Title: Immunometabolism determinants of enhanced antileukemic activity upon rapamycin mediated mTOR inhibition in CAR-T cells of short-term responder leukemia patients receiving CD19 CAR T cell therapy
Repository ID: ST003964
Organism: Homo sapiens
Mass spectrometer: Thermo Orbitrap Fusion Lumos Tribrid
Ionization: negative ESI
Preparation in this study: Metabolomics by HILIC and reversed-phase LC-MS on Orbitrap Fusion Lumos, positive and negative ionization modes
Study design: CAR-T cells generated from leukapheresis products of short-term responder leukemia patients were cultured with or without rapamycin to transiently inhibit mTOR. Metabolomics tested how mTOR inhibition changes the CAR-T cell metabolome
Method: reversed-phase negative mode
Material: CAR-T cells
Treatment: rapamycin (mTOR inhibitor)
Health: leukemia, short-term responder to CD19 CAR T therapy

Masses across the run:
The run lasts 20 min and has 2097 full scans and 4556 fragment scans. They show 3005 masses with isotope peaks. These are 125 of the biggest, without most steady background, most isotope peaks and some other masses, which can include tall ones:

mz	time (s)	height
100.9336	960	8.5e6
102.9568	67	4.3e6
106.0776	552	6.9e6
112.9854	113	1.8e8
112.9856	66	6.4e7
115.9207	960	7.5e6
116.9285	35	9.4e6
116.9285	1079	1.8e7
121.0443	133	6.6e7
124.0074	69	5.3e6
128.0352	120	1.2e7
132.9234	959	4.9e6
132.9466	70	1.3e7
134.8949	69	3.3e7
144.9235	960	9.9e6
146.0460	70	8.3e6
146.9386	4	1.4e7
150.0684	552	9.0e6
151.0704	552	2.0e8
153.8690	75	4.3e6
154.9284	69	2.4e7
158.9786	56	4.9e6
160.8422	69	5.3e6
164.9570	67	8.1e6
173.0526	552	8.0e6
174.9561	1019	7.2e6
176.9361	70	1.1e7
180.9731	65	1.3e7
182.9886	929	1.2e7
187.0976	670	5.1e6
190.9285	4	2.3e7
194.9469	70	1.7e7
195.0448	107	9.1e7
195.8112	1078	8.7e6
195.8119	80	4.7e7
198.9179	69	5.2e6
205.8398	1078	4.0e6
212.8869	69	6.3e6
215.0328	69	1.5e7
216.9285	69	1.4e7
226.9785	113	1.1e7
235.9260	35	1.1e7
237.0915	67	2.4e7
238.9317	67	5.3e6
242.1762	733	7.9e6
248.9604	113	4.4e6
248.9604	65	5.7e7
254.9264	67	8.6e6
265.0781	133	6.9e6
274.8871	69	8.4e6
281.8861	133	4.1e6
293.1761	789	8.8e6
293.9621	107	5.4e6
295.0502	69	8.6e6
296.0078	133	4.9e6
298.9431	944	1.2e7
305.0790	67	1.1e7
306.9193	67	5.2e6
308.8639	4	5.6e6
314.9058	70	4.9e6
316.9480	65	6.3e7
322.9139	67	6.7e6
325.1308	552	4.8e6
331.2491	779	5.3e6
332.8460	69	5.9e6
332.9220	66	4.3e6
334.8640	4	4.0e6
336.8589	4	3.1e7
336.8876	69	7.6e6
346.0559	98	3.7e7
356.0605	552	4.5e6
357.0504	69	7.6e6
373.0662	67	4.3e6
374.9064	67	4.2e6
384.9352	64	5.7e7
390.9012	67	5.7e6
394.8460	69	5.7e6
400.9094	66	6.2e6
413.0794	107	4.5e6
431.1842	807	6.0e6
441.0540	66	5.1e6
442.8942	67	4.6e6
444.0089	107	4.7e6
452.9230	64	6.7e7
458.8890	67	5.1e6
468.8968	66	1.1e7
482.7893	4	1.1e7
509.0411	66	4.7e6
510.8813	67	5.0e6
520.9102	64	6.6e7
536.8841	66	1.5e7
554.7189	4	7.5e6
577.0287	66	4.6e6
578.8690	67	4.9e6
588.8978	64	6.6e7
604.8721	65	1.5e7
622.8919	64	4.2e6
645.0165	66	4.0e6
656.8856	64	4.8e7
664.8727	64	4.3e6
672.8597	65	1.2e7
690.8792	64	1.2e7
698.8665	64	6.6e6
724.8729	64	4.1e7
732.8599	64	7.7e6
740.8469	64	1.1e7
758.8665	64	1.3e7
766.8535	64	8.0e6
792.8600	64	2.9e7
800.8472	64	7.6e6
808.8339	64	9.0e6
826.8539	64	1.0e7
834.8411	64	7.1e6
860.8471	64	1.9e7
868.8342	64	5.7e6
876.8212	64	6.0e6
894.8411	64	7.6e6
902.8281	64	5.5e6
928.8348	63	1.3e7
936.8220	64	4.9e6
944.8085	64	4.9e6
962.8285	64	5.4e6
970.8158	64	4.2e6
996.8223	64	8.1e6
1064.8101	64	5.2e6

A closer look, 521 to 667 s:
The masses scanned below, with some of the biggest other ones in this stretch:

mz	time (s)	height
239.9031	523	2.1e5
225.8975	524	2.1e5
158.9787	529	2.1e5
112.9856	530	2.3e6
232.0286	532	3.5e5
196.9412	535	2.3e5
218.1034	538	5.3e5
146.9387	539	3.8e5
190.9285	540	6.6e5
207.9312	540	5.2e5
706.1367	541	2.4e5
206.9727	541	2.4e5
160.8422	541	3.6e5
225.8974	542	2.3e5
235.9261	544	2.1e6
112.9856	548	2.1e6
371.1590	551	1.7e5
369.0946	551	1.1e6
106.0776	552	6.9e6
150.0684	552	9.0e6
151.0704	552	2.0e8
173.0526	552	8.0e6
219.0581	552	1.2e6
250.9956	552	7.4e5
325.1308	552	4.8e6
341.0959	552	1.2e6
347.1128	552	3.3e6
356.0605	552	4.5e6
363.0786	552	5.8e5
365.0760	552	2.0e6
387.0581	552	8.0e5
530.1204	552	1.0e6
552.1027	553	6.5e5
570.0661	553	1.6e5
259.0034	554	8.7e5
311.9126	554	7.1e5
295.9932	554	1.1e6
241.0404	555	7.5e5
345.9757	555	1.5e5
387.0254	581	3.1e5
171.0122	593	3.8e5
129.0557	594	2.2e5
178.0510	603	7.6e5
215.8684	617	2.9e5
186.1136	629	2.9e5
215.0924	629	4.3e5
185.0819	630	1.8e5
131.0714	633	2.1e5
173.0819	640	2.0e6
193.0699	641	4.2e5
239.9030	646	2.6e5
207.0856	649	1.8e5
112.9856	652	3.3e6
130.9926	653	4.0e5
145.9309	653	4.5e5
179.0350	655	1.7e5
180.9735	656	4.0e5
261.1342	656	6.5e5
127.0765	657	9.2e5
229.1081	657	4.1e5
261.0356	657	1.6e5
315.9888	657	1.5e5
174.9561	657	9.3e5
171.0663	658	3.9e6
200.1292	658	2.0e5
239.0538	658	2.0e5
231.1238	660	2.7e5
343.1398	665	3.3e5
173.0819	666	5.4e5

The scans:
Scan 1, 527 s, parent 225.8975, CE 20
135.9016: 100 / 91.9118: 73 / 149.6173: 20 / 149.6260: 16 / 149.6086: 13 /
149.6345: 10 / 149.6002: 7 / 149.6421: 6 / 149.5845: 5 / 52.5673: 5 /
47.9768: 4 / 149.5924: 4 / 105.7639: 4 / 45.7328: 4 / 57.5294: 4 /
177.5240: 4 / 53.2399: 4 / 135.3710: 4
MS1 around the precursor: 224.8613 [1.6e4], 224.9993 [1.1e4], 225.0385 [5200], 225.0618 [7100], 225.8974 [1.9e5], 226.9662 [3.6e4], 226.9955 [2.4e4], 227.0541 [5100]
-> Likely inorganic or metal-containing ion. This scan alone may not settle the call.

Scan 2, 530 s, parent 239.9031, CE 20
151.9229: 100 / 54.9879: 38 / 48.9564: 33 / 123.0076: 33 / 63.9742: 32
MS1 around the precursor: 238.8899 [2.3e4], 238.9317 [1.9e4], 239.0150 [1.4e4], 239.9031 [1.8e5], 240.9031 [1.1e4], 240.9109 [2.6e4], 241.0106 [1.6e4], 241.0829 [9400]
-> Likely inorganic or metal-containing ion.

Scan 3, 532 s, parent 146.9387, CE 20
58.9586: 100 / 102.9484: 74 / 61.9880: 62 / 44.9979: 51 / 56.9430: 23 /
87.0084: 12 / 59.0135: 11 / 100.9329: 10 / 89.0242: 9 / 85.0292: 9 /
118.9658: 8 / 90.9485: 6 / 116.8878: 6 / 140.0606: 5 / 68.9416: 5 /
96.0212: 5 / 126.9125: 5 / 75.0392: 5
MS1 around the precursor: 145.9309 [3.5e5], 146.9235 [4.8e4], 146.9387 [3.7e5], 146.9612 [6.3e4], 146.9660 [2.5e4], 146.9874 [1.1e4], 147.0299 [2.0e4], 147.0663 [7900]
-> Neutral losses: CO2 to 102.9484, CH2O2 to 100.9329.

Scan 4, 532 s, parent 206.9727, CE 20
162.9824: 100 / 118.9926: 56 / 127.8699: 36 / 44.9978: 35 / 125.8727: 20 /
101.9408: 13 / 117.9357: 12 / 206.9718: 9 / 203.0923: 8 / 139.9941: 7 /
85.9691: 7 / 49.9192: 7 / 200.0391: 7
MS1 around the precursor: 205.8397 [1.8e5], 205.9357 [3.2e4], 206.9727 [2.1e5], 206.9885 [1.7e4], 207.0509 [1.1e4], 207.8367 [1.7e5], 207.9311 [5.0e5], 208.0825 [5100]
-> Likely inorganic or metal-containing ion.

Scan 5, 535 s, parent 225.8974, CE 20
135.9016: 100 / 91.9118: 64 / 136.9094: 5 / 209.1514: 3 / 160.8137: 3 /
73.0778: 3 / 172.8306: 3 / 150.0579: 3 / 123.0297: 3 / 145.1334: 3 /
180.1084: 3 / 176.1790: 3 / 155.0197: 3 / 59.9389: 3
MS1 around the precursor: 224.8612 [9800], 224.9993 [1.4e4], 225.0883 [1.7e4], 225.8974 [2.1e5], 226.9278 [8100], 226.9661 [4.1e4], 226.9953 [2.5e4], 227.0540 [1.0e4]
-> Likely inorganic or metal-containing ion.

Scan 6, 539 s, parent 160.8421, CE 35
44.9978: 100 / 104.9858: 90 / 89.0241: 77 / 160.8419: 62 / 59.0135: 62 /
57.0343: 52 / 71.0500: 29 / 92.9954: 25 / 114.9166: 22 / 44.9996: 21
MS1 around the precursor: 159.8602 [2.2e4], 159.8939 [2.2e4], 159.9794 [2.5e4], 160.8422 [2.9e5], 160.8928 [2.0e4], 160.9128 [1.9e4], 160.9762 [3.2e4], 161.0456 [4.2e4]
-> Unknown.

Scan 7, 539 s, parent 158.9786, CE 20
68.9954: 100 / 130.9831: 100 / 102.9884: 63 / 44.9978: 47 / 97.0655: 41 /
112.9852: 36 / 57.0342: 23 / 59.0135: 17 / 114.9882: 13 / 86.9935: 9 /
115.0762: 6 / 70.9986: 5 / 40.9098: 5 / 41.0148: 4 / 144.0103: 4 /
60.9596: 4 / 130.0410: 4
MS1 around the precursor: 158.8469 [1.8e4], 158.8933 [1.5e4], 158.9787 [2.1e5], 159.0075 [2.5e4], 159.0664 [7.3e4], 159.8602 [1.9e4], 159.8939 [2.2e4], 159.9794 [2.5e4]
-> Likely magnesium adduct ion: MgC4H2NO3Na-.

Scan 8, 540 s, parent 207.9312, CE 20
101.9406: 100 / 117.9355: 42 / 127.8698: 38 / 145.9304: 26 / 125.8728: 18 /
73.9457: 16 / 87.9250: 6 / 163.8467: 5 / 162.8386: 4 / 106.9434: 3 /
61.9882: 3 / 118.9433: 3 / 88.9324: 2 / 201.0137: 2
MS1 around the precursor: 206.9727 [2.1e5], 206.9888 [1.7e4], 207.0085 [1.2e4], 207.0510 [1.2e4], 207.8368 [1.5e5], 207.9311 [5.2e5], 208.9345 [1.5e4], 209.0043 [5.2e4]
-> Likely inorganic or metal-containing ion.

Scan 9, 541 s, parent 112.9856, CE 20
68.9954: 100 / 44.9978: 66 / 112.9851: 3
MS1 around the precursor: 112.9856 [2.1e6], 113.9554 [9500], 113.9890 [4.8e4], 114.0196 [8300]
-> [M-H]- of C2HF3O2, probably Trifluoroacetic acid, O=C(O)C(F)(F)F.
Ranked candidates for C2HF3O2 [M-H]-: Trifluoroacetic acid, O=C(O)C(F)(F)F: 81%; other: 19%

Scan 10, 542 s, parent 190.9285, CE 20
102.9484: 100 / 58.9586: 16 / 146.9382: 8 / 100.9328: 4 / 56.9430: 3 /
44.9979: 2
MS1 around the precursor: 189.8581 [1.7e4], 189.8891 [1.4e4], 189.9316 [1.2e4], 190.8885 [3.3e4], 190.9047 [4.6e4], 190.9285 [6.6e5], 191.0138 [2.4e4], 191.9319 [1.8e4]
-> Likely inorganic or metal-containing ion.

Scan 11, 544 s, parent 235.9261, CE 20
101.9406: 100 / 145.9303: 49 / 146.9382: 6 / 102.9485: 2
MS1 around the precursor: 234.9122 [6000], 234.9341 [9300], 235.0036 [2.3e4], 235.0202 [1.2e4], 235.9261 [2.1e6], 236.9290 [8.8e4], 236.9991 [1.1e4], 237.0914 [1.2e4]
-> Likely inorganic or metal-containing ion.

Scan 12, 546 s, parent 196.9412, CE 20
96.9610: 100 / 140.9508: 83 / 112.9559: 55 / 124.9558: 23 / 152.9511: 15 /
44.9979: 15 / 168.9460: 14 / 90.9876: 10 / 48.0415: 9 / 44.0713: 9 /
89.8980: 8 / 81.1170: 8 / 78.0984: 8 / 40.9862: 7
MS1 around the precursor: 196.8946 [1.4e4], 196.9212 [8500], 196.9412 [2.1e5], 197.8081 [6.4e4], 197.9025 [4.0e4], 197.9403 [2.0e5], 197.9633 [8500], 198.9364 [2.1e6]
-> Likely inorganic or metal-containing ion.

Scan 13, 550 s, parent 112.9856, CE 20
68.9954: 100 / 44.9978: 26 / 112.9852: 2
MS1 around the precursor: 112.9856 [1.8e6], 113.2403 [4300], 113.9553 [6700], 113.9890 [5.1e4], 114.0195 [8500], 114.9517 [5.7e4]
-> [M-H]- of C2HF3O2, probably Trifluoroacetic acid, O=C(O)C(F)(F)F.
Ranked candidates for C2HF3O2 [M-H]-: Trifluoroacetic acid, O=C(O)C(F)(F)F: 81%; other: 19%

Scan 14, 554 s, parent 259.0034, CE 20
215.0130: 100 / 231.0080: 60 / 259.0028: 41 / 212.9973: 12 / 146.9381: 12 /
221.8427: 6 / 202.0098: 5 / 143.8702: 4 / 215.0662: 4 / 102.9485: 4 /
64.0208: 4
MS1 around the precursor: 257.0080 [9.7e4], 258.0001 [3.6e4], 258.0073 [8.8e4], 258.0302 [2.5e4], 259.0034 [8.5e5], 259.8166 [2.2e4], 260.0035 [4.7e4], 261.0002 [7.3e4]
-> Ranked ion formulas (unconfirmed): C8H7N2O6S-, score 0.40. Neutral losses: CO to 231.0080, CO2 to 215.0130, CH2O2 to 212.9973.

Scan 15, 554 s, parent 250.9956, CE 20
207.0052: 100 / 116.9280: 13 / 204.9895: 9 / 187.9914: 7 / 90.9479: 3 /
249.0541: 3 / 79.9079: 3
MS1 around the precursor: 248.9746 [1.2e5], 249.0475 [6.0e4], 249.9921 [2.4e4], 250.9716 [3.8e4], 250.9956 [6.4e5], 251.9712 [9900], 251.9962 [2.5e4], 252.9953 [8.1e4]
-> Ranked ion formulas (unconfirmed): C10H7N2O2S2-, score 0.82. Neutral losses: CO2 to 207.0052.

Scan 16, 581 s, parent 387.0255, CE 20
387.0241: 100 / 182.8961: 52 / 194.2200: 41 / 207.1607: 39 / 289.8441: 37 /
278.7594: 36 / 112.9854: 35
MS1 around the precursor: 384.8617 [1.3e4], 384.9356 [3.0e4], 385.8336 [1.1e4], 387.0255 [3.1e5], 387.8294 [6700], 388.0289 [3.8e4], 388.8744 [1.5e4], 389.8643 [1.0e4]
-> Likely inorganic or metal-containing ion.

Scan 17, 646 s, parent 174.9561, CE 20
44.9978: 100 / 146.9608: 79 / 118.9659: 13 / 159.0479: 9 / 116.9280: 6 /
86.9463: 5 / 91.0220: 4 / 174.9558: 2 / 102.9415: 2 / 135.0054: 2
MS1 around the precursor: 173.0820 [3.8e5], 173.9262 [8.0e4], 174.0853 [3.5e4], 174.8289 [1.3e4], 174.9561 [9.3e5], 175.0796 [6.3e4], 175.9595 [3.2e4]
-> Likely inorganic or metal-containing ion.

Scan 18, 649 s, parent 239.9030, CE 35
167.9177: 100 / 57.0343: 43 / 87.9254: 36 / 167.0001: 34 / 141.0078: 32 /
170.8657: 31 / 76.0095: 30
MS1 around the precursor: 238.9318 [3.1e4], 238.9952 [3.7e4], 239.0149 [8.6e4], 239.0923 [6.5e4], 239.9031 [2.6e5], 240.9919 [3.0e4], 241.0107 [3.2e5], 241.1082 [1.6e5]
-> Likely inorganic or metal-containing ion. This scan alone may not settle the call.

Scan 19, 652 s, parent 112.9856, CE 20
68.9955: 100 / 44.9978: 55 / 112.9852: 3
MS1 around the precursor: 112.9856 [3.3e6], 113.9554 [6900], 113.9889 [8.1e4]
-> Composition C2F3O2-; not identified further. Likely class: Carboxylic acids and derivatives. May be an in-source fragment.

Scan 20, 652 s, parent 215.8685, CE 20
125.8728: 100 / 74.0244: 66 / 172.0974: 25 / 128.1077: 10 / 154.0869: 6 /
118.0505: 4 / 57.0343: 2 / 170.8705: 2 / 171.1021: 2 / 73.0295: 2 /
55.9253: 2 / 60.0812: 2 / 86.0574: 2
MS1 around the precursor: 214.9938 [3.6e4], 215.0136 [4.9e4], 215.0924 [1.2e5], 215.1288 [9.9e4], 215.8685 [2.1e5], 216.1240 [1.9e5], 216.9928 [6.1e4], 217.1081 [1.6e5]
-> Likely inorganic or metal-containing ion. This scan alone may not settle the call. The spectrum may be mixed.

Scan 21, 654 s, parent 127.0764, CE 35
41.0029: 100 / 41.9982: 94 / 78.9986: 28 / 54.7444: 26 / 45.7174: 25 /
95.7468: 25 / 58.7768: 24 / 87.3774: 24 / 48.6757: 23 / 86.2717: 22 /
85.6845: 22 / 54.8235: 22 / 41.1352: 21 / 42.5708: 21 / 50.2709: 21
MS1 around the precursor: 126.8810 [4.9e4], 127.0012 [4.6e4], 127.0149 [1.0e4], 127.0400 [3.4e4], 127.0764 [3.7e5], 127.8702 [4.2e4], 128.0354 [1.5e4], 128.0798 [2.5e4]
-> C7H11O2-; most likely C7H12O2 as [M-H]-. No structure assigned. Much of the strong signal is not assigned to this ion.

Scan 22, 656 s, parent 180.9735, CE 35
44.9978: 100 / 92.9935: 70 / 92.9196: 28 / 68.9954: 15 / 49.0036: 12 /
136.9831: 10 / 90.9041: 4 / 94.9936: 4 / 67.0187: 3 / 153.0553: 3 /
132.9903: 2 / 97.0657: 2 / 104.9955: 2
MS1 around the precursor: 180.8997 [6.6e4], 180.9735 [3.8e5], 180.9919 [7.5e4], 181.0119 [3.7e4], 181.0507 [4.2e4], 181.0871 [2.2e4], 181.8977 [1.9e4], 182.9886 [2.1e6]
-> Ranked ion formulas (unconfirmed): C4H6O4PS-, score 0.20. Neutral losses: CO2 to 136.9831.

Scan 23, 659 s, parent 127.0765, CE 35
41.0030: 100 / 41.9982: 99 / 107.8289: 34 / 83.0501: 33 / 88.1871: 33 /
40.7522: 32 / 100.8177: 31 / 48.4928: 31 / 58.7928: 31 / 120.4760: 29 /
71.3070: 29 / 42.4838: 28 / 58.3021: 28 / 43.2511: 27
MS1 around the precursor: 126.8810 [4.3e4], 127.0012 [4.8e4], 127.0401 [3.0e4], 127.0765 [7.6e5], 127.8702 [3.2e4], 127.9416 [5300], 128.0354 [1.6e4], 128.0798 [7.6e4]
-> Composition C7H11O2-; not identified further. Much of the strong signal is not assigned to this ion.

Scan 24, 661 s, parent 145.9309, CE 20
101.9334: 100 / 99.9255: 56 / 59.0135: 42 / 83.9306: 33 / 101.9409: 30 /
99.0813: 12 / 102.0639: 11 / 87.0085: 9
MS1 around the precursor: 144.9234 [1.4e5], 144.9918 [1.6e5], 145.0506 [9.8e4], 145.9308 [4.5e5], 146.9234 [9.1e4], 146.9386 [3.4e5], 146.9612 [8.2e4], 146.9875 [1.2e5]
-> Likely inorganic or metal-containing ion.

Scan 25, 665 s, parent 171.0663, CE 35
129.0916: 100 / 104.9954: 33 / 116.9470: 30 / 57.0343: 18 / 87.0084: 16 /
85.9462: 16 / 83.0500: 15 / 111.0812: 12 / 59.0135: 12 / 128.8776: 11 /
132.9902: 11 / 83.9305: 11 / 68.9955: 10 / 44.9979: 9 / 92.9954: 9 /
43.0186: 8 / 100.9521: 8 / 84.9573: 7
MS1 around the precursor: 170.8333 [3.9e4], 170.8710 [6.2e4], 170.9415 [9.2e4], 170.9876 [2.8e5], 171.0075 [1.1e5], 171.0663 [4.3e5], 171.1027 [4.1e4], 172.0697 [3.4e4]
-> Tentative composition C8H11O4-. Much of the strong signal is not assigned to this ion. The spectrum may be mixed.

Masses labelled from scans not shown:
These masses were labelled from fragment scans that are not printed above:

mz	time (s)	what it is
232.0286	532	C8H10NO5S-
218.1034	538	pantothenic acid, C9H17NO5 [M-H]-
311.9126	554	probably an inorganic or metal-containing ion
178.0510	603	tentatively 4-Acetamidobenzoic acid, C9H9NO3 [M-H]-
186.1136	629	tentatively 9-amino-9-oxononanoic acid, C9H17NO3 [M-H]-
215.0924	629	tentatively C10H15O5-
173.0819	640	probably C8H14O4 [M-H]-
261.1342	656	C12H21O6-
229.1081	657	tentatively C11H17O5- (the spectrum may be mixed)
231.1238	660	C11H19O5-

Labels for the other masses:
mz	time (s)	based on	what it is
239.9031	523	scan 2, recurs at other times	probably an inorganic or metal-containing ion (perhaps background, or a peak's tail)
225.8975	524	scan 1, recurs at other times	probably an inorganic or metal-containing ion (perhaps background, or a peak's tail)
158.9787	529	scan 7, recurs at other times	probably a magnesium adduct ion (perhaps background, or a peak's tail)
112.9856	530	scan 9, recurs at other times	likely Trifluoroacetic acid, C2HF3O2 [M-H]-, usually a lab contaminant (perhaps background, or a peak's tail)
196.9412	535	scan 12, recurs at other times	probably an inorganic or metal-containing ion (perhaps background, or a peak's tail)
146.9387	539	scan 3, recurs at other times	unknown (perhaps background, or a peak's tail)
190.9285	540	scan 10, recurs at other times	probably an inorganic or metal-containing ion (perhaps background, or a peak's tail)
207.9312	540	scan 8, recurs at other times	probably an inorganic or metal-containing ion (perhaps background, or a peak's tail)
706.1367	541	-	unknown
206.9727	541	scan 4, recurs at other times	probably an inorganic or metal-containing ion (perhaps background, or a peak's tail)
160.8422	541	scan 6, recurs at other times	unknown (perhaps background, or a peak's tail)
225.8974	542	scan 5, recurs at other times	probably an inorganic or metal-containing ion (perhaps background, or a peak's tail)
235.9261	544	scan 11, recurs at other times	probably an inorganic or metal-containing ion (perhaps background, or a peak's tail)
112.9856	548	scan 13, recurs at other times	likely Trifluoroacetic acid, C2HF3O2 [M-H]-, usually a lab contaminant (perhaps background, or a peak's tail)
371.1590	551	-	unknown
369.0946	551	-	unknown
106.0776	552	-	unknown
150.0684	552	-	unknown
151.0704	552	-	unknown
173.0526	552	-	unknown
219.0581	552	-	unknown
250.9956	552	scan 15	unknown
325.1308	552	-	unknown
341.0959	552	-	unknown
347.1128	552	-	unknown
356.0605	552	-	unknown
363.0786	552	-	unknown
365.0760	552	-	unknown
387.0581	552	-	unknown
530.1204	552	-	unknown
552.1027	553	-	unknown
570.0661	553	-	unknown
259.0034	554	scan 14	unknown
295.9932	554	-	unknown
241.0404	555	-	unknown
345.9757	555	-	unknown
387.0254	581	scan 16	probably an inorganic or metal-containing ion
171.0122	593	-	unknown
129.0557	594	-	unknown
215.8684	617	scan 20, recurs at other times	probably an inorganic or metal-containing ion (perhaps background, or a peak's tail)
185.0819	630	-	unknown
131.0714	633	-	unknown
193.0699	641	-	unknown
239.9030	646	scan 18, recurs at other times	probably an inorganic or metal-containing ion (perhaps background, or a peak's tail)
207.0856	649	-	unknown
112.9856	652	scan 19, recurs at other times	C2F3O2- (perhaps background, or a peak's tail)
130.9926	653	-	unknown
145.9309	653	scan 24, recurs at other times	probably an inorganic or metal-containing ion (perhaps background, or a peak's tail)
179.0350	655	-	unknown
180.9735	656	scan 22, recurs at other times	unknown (perhaps background, or a peak's tail)
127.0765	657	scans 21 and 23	probably C7H12O2 [M-H]- (the spectrum may be mixed)
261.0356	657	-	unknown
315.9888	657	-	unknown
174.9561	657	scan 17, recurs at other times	probably an inorganic or metal-containing ion (perhaps background, or a peak's tail)
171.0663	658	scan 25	tentatively C8H11O4- (the spectrum may be mixed)
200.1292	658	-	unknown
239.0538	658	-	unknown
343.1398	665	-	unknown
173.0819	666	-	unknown